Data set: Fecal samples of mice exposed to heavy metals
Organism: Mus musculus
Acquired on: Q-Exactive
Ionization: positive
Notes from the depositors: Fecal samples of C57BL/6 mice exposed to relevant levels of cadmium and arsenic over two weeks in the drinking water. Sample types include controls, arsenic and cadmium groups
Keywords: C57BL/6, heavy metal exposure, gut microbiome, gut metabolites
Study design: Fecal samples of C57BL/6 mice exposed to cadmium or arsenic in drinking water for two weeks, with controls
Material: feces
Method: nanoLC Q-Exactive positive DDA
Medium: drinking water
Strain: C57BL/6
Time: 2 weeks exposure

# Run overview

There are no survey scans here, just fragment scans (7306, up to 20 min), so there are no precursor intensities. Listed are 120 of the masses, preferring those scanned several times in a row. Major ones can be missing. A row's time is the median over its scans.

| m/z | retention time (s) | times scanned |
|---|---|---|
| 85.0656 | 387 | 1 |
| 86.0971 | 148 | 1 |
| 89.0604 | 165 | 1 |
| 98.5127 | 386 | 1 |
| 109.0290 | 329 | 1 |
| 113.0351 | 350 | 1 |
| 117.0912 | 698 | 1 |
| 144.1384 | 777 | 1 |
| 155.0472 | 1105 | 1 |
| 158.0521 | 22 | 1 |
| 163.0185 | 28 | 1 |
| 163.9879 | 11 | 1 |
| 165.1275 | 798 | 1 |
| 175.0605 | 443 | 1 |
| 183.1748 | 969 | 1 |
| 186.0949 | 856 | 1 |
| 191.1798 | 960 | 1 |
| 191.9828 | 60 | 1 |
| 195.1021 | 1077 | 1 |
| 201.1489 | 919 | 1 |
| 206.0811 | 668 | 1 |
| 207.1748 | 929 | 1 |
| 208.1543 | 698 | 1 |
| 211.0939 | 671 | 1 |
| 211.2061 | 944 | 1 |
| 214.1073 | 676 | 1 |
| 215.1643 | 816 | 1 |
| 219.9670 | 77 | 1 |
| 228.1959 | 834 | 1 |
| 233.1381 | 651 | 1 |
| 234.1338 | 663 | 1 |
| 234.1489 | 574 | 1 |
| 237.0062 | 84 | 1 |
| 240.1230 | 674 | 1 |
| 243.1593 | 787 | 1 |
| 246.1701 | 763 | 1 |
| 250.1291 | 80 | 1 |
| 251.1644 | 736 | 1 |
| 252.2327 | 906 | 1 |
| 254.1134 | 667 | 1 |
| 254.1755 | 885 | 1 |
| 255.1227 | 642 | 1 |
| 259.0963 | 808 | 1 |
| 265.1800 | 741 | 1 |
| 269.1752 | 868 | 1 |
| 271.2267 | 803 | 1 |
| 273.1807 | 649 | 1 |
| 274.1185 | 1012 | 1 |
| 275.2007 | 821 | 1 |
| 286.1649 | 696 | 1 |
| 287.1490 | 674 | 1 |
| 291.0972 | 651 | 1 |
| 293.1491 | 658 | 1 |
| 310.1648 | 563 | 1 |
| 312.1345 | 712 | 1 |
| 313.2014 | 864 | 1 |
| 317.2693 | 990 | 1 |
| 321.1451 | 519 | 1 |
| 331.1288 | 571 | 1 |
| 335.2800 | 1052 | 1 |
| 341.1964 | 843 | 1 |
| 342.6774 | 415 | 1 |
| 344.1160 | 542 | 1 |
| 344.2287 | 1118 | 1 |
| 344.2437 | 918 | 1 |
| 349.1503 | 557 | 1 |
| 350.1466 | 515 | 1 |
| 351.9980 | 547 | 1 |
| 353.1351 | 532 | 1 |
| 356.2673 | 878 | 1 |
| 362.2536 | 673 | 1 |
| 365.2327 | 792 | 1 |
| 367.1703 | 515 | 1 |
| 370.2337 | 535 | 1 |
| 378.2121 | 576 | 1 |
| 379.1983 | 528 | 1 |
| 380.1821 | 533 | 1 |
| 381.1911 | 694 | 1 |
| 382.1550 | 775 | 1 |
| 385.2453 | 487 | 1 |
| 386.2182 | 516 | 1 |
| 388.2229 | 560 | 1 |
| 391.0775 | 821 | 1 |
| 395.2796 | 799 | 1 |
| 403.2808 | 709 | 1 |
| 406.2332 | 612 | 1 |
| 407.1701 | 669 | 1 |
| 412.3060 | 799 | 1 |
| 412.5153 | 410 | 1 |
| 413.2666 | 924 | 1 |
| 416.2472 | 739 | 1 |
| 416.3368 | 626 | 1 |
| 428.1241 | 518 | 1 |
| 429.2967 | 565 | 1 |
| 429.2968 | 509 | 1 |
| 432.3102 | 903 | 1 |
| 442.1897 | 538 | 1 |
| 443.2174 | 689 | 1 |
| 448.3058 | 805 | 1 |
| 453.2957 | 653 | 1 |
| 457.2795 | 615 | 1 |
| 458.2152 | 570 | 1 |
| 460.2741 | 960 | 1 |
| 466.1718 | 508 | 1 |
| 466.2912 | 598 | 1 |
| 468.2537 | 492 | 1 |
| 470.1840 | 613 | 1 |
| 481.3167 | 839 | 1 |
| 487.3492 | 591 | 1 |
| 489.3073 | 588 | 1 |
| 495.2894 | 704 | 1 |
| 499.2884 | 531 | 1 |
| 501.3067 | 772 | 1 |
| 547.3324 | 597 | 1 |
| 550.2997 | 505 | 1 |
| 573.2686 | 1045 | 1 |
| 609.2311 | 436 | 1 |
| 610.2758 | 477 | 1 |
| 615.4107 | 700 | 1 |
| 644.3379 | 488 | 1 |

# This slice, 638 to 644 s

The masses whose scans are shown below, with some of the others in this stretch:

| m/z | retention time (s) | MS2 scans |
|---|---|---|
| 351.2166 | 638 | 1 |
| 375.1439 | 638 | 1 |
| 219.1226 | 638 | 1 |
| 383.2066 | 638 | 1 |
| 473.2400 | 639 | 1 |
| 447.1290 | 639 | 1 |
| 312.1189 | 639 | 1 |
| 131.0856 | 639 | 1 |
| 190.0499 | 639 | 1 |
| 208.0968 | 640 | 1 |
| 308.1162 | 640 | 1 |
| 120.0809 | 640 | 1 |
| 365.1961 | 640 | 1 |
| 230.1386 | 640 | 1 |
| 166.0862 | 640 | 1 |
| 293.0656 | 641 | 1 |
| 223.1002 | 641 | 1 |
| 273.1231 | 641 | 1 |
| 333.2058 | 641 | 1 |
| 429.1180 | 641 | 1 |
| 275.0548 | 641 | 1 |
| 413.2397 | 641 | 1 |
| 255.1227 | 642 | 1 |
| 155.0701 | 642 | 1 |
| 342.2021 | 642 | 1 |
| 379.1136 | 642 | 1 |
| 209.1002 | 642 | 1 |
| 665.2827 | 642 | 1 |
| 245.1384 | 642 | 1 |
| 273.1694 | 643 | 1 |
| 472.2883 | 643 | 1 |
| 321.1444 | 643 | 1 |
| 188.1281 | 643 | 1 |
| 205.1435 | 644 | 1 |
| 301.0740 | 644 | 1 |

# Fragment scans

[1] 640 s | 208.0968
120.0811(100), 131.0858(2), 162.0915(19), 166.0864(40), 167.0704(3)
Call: Fragment formulas: 166.0864 C9H12NO2+, 162.0915 C10H12NO+, 120.0811 C8H10N+. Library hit: N-acetylphenylalanine; C11H13NO3; [M+H]+; CC(O)=NC(Cc1ccccc1)C(=O)O. Belongs to Organic acids and derivatives > Carboxylic acids and derivatives.

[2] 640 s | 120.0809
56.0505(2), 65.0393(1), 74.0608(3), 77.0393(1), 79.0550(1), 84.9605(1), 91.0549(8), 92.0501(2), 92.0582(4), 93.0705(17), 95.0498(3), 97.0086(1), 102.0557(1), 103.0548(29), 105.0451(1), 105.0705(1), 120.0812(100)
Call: Fragments: 103.0548 C8H7+, 93.0705 C7H9+, 91.0549 C7H7+. Ion formula C8H10N+; adduct and structure open. Possibly formed in the source.

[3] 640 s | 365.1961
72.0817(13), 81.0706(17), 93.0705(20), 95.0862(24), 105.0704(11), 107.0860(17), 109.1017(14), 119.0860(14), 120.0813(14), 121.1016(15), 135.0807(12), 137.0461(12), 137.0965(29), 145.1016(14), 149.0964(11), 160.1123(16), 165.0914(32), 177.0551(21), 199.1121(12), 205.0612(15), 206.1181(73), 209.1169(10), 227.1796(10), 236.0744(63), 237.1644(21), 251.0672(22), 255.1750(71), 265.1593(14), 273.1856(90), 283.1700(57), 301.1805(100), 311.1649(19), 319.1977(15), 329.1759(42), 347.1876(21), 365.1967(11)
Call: Neutral losses: H2O to 347.1876, 2 H2O to 329.1759, 3 H2O to 311.1649, CH2O2 + H2O to 301.1805. By mass alone: 160.1123 C11H14N+, 107.0860 C8H11+, 95.0862 C7H11+, 93.0705 C7H9+, 81.0706 C6H9+.

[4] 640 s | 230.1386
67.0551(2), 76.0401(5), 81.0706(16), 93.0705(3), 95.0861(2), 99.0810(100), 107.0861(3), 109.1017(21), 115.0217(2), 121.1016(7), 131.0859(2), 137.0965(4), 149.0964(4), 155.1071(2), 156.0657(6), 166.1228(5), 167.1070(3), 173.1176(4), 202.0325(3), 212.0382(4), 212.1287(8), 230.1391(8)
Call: Ion formula C11H20NO4+; adduct and structure open. Likely class: Carboxylic acids and derivatives.

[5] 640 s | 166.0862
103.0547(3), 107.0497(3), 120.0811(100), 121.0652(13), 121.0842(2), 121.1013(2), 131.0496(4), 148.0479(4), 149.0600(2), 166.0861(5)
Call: Ion formula C9H12NO2+; adduct and structure open. Likely class: Carboxylic acids and derivatives. Possibly formed in the source.

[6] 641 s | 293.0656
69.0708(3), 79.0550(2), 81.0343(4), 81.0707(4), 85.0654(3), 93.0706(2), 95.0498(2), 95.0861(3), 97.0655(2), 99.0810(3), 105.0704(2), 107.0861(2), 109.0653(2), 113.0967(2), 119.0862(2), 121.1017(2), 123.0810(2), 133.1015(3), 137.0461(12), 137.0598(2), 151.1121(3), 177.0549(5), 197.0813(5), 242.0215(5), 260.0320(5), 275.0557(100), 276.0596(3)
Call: Assigned product ions: 275.0557 C14H11O6+, 177.0549 C10H9O3+. Best ion formula, uncertain: C14H13O7+.

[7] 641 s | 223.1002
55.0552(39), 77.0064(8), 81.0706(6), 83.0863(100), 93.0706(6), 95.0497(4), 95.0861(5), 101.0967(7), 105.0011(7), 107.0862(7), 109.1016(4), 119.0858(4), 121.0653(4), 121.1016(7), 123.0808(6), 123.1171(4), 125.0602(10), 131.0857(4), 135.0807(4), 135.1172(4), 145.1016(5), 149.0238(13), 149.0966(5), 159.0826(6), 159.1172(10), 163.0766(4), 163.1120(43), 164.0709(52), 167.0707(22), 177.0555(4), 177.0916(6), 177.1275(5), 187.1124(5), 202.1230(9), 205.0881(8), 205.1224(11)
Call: Assigned product ions: 125.0602 C7H9O2+, 83.0863 C6H11+, 77.0064 C2H5OS+, 55.0552 C4H7+. Likely formula C9H18O4S ([M+H]+, ion C9H19O4S+).

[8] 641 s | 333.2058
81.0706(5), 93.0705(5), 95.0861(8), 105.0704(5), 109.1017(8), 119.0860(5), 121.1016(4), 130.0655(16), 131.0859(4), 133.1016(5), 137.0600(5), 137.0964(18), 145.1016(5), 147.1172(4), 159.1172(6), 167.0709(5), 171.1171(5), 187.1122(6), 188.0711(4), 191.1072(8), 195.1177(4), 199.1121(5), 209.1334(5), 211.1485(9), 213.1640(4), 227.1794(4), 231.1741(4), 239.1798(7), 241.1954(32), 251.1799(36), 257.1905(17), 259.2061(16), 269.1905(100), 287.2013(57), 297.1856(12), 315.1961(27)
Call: Peaks explained: 287.2013 C19H27O2+, 269.1905 C19H25O+. Ion formula C20H29O4+; adduct and structure open.

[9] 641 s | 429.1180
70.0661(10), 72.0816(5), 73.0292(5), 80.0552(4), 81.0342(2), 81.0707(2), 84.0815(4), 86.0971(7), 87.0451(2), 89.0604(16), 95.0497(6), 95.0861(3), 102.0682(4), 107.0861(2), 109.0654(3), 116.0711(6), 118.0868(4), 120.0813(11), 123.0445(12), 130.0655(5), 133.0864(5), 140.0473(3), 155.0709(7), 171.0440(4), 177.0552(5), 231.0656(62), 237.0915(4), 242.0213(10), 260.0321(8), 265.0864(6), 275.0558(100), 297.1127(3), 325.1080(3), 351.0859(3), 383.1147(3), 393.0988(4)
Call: Tentative formulas, best first: C14H25N2O11S+, score 0.28. By mass alone: 120.0813 C8H10N+, 116.0711 C5H10NO2+, 89.0604 C4H9O2+, 86.0971 C5H12N+, 70.0661 C4H8N+. Often a marker: 89.0604 (polyethylene glycol unit); isomers are possible.

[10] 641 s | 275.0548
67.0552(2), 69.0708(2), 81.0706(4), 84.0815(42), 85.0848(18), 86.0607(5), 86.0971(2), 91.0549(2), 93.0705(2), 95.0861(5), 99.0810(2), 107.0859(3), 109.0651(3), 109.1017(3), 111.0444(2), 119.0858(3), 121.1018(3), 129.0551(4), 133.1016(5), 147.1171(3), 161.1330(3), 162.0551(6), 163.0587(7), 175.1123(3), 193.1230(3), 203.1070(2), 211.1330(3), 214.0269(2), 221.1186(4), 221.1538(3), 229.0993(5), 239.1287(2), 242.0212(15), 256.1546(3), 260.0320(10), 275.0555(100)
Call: By mass alone: 119.0858 C9H11+, 107.0859 C8H11+, 86.0607 C4H8NO+, 84.0815 C5H10N+, 81.0706 C6H9+. Often a marker: 84.0815 (lysine or pipecolate immonium); isomers are possible.

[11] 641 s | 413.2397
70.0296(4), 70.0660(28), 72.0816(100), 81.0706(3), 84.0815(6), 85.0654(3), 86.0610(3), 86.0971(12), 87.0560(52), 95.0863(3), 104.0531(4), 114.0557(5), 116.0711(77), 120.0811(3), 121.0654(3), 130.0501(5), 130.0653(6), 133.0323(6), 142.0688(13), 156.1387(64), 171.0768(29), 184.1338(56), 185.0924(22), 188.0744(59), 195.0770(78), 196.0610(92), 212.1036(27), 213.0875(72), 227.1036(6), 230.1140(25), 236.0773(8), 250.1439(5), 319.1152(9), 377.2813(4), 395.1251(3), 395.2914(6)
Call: Fragments: 196.0610 C9H10NO4+, 72.0816 C4H10N+. Likely formula C19H32N4O6 ([M+H]+, ion C19H33N4O6+). Likely class: Carboxylic acids and derivatives.

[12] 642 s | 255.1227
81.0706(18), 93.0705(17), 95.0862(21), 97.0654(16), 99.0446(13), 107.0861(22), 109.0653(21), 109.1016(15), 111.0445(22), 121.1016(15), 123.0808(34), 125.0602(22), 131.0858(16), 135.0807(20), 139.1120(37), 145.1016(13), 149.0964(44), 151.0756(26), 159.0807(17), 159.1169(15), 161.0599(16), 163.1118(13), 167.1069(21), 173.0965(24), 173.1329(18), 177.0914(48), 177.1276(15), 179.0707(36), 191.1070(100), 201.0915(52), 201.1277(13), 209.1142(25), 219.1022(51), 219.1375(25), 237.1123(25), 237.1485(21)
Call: Fragment formulas: 219.1022 C13H15O3+, 201.0915 C13H13O2+, 191.1070 C12H15O2+. Likely formula C13H18O5 ([M+H]+, ion C13H19O5+).

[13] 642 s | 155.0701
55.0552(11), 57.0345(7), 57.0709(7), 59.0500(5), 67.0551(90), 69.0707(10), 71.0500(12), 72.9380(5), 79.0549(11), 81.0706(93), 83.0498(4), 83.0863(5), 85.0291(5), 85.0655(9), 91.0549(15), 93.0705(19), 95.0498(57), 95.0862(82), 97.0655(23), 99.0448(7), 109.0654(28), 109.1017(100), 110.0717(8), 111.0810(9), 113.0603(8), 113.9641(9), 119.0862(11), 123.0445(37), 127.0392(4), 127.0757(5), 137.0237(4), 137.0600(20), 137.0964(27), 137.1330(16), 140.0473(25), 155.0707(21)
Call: Ion formula C8H11O3+; adduct and structure open. Possibly formed in the source.

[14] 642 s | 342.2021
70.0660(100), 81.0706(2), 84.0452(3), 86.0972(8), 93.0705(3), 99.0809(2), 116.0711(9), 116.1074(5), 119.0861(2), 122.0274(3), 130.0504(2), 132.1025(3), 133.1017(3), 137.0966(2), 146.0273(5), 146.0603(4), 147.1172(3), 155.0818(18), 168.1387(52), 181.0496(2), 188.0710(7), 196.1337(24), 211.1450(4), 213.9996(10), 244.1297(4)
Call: Fragments: 196.1337 C11H18NO2+, 168.1387 C10H18NO+, 155.0818 C7H11N2O2+, 116.0711 C5H10NO2+, 86.0972 C5H12N+, 70.0660 C4H8N+. Likely formula C16H27N3O5 ([M+H]+, ion C16H28N3O5+). Likely class: Carboxylic acids and derivatives.
Possible structures for C16H27N3O5 [M+H]+ (probability):
- CCCCCC(=O)NC(CCC(N)=O)C(=O)N1CCCC1C(=O)O (in silico), p=0.08
- CCCCCC(=O)N1CCCC1C(=O)NC(CCC(N)=O)C(=O)O (in silico), p=0.03
- something else, p=0.89

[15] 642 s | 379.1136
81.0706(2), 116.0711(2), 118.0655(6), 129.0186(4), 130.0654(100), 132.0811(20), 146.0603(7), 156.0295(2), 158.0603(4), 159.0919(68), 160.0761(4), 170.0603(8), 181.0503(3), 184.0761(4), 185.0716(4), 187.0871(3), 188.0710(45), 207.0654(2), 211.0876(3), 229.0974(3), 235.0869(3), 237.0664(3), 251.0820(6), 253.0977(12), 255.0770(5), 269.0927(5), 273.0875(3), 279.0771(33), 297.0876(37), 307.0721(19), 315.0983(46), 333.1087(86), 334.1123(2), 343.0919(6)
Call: Likely formula C17H18N2O8 ([M+H]+, ion C17H19N2O8+). Likely class: Carboxylic acids and derivatives.
Possible structures for C17H18N2O8 [M+H]+ (probability):
- NC(Cc1c[nH]c2ccccc12)C(=O)OC(=O)CC(O)(CC(=O)O)C(=O)O, p=0.07
- O=C(O)CC(O)(CC(=O)O)C(=O)NC(Cc1c[nH]c2ccccc12)C(=O)O (in silico), p=0.06
- O=C(O)CC(O)(CC(=O)NC(Cc1c[nH]c2ccccc12)C(=O)O)C(=O)O (in silico), p=0.04
- something else, p=0.83

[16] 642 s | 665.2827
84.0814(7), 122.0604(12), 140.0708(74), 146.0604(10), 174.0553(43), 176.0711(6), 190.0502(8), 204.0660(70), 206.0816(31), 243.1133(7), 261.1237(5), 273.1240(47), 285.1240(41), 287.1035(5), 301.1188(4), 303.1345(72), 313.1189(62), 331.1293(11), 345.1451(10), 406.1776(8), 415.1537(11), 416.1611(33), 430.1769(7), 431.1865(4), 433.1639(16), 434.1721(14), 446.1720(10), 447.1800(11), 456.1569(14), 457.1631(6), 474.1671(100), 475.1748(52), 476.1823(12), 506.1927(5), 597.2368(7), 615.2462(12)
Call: Fragments: 474.1671 C26H24N3O6+, 303.1345 C16H19N2O4+, 140.0708 C7H10NO2+. Best ion formula, uncertain: C34H41N4O10+.

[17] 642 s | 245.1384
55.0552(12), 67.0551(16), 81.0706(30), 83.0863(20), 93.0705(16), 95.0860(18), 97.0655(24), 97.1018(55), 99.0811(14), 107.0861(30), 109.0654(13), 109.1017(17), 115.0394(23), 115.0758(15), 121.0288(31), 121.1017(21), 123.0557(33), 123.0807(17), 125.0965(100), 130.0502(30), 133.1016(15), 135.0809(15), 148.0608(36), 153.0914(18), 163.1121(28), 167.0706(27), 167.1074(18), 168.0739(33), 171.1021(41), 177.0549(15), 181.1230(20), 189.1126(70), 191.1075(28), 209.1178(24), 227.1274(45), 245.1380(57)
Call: Assigned ions: 227.1274 C12H19O4+, 189.1126 C9H17O4+, 125.0965 C8H13O+, 97.1018 C7H13+. Best formula C12H20O5 as [M+H]+; not identified further.

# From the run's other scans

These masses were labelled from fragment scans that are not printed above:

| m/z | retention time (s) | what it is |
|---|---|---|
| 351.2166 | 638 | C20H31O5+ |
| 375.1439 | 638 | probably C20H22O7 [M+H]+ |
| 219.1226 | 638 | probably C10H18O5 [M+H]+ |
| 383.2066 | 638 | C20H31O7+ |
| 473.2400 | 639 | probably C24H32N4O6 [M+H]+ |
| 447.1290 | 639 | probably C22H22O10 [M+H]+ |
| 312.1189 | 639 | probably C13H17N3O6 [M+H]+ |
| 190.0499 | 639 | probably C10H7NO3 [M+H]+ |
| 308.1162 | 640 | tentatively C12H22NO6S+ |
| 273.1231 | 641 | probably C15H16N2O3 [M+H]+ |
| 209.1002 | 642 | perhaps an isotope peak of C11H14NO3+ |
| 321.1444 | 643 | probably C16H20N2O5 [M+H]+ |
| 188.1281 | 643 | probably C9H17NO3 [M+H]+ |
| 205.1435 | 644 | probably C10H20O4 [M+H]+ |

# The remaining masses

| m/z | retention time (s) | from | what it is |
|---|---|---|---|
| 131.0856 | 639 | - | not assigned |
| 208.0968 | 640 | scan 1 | putatively N-acetylphenylalanine, C11H13NO3 [M+H]+ |
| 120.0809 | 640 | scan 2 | C8H10N+ |
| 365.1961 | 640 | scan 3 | not assigned |
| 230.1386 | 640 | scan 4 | C11H20NO4+ |
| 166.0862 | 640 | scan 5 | C9H12NO2+ |
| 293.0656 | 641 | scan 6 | tentatively C14H13O7+ |
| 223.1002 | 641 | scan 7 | probably C9H18O4S [M+H]+ |
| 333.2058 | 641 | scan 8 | C20H29O4+ |
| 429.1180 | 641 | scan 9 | not assigned |
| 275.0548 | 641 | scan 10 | not assigned |
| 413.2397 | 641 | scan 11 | probably C19H32N4O6 [M+H]+ |
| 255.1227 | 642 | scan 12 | probably C13H18O5 [M+H]+ |
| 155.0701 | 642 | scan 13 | C8H11O3+ |
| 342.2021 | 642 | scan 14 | probably C16H27N3O5 [M+H]+ |
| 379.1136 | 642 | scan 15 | probably C17H18N2O8 [M+H]+ |
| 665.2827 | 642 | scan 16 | tentatively C34H41N4O10+ |
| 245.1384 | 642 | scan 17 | probably C12H20O5 [M+H]+ |
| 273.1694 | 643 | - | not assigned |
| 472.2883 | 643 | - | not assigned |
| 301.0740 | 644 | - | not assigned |